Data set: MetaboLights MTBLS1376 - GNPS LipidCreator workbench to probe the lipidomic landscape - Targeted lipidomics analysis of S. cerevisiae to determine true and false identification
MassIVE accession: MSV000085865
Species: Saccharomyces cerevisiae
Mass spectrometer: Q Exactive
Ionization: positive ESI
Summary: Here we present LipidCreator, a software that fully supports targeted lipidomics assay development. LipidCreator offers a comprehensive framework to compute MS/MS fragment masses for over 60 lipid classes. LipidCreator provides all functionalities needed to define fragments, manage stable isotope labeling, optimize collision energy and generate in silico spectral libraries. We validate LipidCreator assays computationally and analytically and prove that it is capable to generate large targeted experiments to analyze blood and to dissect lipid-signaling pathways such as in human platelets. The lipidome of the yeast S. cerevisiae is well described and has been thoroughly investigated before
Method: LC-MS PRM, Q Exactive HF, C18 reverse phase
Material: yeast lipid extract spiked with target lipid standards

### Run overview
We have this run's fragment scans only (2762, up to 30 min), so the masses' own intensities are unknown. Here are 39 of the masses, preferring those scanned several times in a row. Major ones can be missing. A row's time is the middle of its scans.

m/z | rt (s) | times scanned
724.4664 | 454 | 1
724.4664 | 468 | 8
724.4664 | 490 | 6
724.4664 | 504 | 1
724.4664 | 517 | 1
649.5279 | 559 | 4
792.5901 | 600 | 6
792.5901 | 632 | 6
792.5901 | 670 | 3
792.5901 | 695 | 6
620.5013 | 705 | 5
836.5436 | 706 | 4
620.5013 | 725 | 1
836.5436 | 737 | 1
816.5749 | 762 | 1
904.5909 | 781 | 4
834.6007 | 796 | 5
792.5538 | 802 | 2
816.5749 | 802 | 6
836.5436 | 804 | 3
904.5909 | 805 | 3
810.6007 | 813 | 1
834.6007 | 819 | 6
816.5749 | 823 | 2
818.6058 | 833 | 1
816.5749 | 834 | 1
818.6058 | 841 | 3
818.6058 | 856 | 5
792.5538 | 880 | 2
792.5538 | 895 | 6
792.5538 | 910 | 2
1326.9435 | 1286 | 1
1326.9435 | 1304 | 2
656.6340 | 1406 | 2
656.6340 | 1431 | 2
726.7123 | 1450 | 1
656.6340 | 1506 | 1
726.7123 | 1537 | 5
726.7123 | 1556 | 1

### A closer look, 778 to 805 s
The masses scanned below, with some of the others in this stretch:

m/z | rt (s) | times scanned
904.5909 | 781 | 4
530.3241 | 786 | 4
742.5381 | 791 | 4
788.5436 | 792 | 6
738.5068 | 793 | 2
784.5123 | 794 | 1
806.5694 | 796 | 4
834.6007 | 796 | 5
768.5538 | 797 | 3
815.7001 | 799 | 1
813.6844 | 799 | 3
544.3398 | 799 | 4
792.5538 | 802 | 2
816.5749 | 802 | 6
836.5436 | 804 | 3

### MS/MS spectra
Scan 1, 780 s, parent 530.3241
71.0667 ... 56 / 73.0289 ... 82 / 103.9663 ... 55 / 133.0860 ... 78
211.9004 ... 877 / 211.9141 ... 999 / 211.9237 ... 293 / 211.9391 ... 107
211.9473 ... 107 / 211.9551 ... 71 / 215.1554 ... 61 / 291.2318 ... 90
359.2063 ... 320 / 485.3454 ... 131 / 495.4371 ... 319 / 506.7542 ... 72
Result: By mass alone: 133.0860 C6H13O3+, 73.0289 C3H5O2+.

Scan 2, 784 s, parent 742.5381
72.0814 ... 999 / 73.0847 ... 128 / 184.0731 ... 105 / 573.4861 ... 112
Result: Ion formula probably C41H77NO8P+.
Fragment ions: m/z 184.0731 C5H15NO4P+ | m/z 72.0814 C4H10N+

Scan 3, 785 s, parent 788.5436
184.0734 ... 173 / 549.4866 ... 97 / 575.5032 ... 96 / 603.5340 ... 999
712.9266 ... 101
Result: Lipid: PS 36:2 (C42H78NO10P, [M+H]+).
Fragment ions: m/z 603.5340 C39H71O4+ (loss of C3H8NO6P) | m/z 575.5032 C37H67O4+

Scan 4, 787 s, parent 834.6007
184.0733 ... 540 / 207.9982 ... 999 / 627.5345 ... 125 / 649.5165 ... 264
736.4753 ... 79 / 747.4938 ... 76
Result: Lipid: PC 40:6 (C48H84NO8P, [M+H]+).
Fragment ions: m/z 649.5165 C36H74O7P+ (loss of C12H11NO) | m/z 627.5345 C41H71O4+ | m/z 184.0733 C5H15NO4P+

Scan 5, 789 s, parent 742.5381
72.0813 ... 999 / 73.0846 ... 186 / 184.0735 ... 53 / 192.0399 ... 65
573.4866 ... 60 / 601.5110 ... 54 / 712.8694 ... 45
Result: Ion formula probably C41H77NO8P+. Likely class: Glycerophospholipids.
Fragment ions: m/z 573.4866 C37H65O4+ (loss of C4H12NO4P) | m/z 184.0735 C5H15NO4P+ | m/z 72.0813 C4H10N+

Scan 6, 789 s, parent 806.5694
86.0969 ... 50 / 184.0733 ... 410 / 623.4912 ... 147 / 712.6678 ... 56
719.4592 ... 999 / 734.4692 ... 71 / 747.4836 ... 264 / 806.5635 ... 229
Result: Ion formula probably C46H81NO8P+.

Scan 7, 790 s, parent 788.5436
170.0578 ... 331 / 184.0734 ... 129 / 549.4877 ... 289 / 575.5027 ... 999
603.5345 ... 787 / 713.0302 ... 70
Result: PS 36:2, C42H78NO10P, [M+H]+; phosphatidylserine by its class-specific fragments.
Fragment ions: m/z 603.5345 C39H71O4+ (loss of C3H8NO6P) | m/z 575.5027 C37H67O4+ | m/z 549.4877 C35H65O4+ | m/z 170.0578 C4H13NO4P+

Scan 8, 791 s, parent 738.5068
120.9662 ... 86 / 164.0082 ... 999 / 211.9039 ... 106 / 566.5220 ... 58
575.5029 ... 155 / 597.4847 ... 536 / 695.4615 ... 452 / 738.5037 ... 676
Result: Likely formula C39H74NO8P ([M+Na]+, ion C39H74NNaO8P+). Likely class: Glycerophospholipids.
Fragment ions: m/z 738.5037 precursor | m/z 695.4615 C37H69NaO8P+ (loss of C2H5N) | m/z 597.4847 C37H66NaO4+ (loss of C2H8NO4P) | m/z 164.0082 C2H8NNaO4P+

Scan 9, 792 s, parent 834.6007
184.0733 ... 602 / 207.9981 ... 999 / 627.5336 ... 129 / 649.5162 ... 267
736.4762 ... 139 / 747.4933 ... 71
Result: PC 40:6, C48H84NO8P, [M+H]+; phosphatidylcholine by its class-specific fragments.
Fragment ions: m/z 649.5162 C36H74O7P+ (loss of C12H11NO) | m/z 627.5336 C41H71O4+ | m/z 184.0733 C5H15NO4P+

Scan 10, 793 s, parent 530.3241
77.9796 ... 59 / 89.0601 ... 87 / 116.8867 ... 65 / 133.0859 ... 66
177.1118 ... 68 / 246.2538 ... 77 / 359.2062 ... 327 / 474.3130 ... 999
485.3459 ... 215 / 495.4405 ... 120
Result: By mass alone: 133.0859 C6H13O3+, 89.0601 C4H9O2+.

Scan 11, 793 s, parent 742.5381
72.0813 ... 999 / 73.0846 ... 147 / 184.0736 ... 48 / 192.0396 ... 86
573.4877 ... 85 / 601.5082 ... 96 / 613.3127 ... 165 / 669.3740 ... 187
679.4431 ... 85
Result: Tentatively CCCCCCCCC=CCC=CCC=CCCCC(=O)OC(COC(=O)CCCCCCCCCCCCC)COP(=O)(O)OCCN(C)C or a related isomer (C41H76NO8P, [M+H]+).
Candidates for C41H76NO8P [M+H]+, with the chance of each: CCCCCCCCC=CCC=CCC=CCCCC(=O)OC(COC(=O)CCCCCCCCCCCCC)COP(=O)(O)OCCN(C)C (0.04) | CCCCC=CCCCCCCCC(=O)OC(COC(=O)CCCCCCCCCC=CCC=CCCCCC)COP(=O)(O)OCCN(C)C (0.04) | CCCCCC=CCC=CCCCCCCCC(=O)OC(COC(=O)CCCCCCCC=CCCCCCC)COP(=O)(O)OCCN(C)C (0.03) | other (0.89)
Fragment ions: m/z 573.4877 C37H65O4+ (loss of C4H12NO4P) | m/z 184.0736 C5H15NO4P+ | m/z 72.0813 C4H10N+

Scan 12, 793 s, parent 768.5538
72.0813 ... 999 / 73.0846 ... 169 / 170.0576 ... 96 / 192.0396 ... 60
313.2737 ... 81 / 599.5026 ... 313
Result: Tentatively CCCCCC=CCC=CCC=CCC=CCCCC(=O)OC(COC(=O)CCCCCCCCCCCCCCC)COP(=O)(O)OCCN(C)C or a related isomer (C43H78NO8P, [M+H]+).
Candidates for C43H78NO8P [M+H]+, with the chance of each: CCCCCC=CCC=CCC=CCC=CCCCC(=O)OC(COC(=O)CCCCCCCCCCCCCCC)COP(=O)(O)OCCN(C)C (0.21) | CCCCCC=CCC=CCC=CCC=CCCCC(=O)OCC(COP(=O)(O)OCCN(C)C)OC(=O)CCCCCCCCCCCCCCC (0.19) | CCCCCC=CCC=CCCCCCCCC(=O)OCC(COP(=O)(O)OCCN(C)C)OC(=O)CCCCCCCC=CCC=CCCCCC (0.11) | other (0.49)
Fragment ions: m/z 599.5026 C39H67O4+ (loss of C4H12NO4P) | m/z 313.2737 C19H37O3+ | m/z 170.0576 C4H13NO4P+ | m/z 72.0813 C4H10N+

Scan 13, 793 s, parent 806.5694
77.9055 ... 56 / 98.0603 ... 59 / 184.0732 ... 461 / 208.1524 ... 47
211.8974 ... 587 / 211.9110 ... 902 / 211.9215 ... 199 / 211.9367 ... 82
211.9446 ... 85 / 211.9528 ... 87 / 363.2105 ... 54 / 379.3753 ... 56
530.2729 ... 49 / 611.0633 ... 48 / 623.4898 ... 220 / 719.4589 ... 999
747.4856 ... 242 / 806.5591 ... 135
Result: Ion formula probably C46H81NO8P+.

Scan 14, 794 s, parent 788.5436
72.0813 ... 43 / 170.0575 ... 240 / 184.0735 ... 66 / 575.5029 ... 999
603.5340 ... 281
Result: Lipid PS 36:2 (C42H78NO10P, [M+H]+); chains and positions are not fixed.
Fragment ions: m/z 603.5340 C39H71O4+ (loss of C3H8NO6P) | m/z 575.5029 C37H67O4+ | m/z 184.0735 C5H15NO4P+ | m/z 170.0575 C4H13NO4P+ | m/z 72.0813 C4H10N+

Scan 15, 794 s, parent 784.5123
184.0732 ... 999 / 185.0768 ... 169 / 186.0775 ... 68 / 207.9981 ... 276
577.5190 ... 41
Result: A weak lead: PS 36:4, C42H74NO10P, [M+H]+.
Fragment ions: m/z 577.5190 C37H69O4+ | m/z 184.0732 C5H15NO4P+

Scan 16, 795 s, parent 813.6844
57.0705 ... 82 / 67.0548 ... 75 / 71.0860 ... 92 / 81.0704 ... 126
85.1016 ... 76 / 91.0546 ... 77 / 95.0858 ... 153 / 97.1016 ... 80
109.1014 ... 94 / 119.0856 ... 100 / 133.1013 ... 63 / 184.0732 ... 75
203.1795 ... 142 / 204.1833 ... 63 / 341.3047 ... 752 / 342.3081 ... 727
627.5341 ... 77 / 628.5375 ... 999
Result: By mass alone: 133.1013 C10H13+, 119.0856 C9H11+, 109.1014 C8H13+, 97.1016 C7H13+, 95.0858 C7H11+, 91.0546 C7H7+, 85.1016 C6H13+, 81.0704 C6H9+, 71.0860 C5H11+, 67.0548 C5H7+.

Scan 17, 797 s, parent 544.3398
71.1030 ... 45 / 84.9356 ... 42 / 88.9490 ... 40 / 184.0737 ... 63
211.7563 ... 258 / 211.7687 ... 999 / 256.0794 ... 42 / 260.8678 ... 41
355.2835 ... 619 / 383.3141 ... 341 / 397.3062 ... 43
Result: Ion formula probably C28H51NO7P+. Some main peaks are unassigned, so the spectrum may be mixed.

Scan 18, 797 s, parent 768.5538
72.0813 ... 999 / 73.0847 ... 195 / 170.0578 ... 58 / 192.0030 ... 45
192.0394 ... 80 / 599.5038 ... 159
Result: Tentatively CCCCCC=CCC=CCC=CCC=CCCCC(=O)OC(COC(=O)CCCCCCCCCCCCCCC)COP(=O)(O)OCCN(C)C or a related isomer (C43H78NO8P, [M+H]+).
Candidates for C43H78NO8P [M+H]+, with the chance of each: CCCCCC=CCC=CCC=CCC=CCCCC(=O)OC(COC(=O)CCCCCCCCCCCCCCC)COP(=O)(O)OCCN(C)C (0.21) | CCCCCC=CCC=CCC=CCC=CCCCC(=O)OCC(COP(=O)(O)OCCN(C)C)OC(=O)CCCCCCCCCCCCCCC (0.19) | CCCCCC=CCC=CCCCCCCCC(=O)OCC(COP(=O)(O)OCCN(C)C)OC(=O)CCCCCCCC=CCC=CCCCCC (0.11) | other (0.49)
Fragment ions: m/z 599.5038 C39H67O4+ (loss of C4H12NO4P) | m/z 170.0578 C4H13NO4P+ | m/z 72.0813 C4H10N+

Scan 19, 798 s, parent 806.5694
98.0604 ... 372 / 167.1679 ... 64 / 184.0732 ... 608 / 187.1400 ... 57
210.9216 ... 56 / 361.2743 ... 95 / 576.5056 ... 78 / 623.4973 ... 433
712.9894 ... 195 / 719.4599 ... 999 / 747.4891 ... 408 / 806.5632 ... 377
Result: phosphatidylcholine; PC 38:6; C46H80NO8P; [M+H]+.
Fragment ions: m/z 806.5632 precursor | m/z 361.2743 C23H37O3+ | m/z 184.0732 C5H15NO4P+ | m/z 98.0604 C5H8NO+

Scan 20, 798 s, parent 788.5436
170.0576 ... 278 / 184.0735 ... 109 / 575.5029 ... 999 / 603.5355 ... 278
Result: Lipid PS 36:2 (C42H78NO10P, [M+H]+); chains and positions are not fixed.
Fragment ions: m/z 603.5355 C39H71O4+ (loss of C3H8NO6P) | m/z 575.5029 C37H67O4+ | m/z 184.0735 C5H15NO4P+ | m/z 170.0576 C4H13NO4P+

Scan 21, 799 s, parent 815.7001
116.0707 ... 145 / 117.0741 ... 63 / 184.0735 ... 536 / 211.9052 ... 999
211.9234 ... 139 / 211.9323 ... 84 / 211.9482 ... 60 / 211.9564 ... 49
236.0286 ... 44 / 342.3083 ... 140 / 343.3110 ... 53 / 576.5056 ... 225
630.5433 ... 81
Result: Fragments are those of a sphingomyelin. Mass fits SM 42:1;O2, C47H95N2O6P, as [M+H]+.
Fragment ions: m/z 184.0735 C5H15NO4P+ | m/z 116.0707 C5H10NO2+

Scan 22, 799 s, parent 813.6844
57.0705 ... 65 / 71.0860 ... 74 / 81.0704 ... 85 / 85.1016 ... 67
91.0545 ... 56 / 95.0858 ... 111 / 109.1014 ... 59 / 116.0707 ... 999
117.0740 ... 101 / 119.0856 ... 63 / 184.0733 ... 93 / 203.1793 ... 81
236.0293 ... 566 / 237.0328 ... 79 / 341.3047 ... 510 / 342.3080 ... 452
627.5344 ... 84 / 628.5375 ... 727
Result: By mass alone: 119.0856 C9H11+, 116.0707 C5H10NO2+, 109.1014 C8H13+, 95.0858 C7H11+, 91.0545 C7H7+, 85.1016 C6H13+, 81.0704 C6H9+, 71.0860 C5H11+.

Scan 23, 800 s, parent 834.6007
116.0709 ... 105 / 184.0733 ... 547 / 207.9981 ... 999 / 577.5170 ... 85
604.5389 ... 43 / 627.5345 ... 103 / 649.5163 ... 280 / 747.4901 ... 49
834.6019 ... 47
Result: Fragments are those of a phosphatidylcholine. Mass fits PC 40:6, C48H84NO8P, as [M+H]+.
Fragment ions: m/z 834.6019 precursor | m/z 649.5163 C36H74O7P+ (loss of C12H11NO) | m/z 627.5345 C41H71O4+ | m/z 184.0733 C5H15NO4P+ | m/z 116.0709 C5H10NO2+

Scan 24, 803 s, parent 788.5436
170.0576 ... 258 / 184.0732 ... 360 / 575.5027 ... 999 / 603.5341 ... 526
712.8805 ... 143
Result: PS 36:2, C42H78NO10P, [M+H]+; phosphatidylserine by its class-specific fragments.
Fragment ions: m/z 603.5341 C39H71O4+ (loss of C3H8NO6P) | m/z 575.5027 C37H67O4+ | m/z 170.0576 C4H13NO4P+

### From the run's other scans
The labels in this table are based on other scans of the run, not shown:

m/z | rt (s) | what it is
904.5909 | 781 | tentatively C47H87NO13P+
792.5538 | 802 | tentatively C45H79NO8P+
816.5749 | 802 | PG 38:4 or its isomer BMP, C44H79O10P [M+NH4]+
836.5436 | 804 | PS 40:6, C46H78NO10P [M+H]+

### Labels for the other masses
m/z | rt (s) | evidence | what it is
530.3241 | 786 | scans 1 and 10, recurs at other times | unlabelled (perhaps background, or a peak's tail)
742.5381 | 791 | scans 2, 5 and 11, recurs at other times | tentatively CCCCCCCCC=CCC=CCC=CCCCC(=O)OC(COC(=O)CCCCCCCCCCCCC)COP(=O)(O)OCCN(C)C or an isomer, C41H76NO8P [M+H]+ (perhaps background, or a peak's tail)
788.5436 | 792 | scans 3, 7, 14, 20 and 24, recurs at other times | PS 36:2, C42H78NO10P [M+H]+ (perhaps background, or a peak's tail)
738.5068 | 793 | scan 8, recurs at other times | probably C39H74NO8P [M+Na]+ (perhaps background, or a peak's tail)
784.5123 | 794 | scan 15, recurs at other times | tentatively PS 36:4, C42H74NO10P [M+H]+ (perhaps background, or a peak's tail)
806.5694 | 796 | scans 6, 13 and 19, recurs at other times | PC 38:6, C46H80NO8P [M+H]+ (perhaps background, or a peak's tail)
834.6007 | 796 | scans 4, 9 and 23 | PC 40:6, C48H84NO8P [M+H]+
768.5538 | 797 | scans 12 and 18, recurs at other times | tentatively CCCCCC=CCC=CCC=CCC=CCCCC(=O)OC(COC(=O)CCCCCCCCCCCCCCC)COP(=O)(O)OCCN(C)C or an isomer, C43H78NO8P [M+H]+ (perhaps background, or a peak's tail)
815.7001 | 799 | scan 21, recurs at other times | SM 42:1;O2, C47H95N2O6P [M+H]+ (perhaps background, or a peak's tail)
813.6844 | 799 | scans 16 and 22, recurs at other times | unlabelled (perhaps background, or a peak's tail)
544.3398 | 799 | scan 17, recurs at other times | tentatively C28H51NO7P+ (the spectrum may be mixed) (perhaps background, or a peak's tail)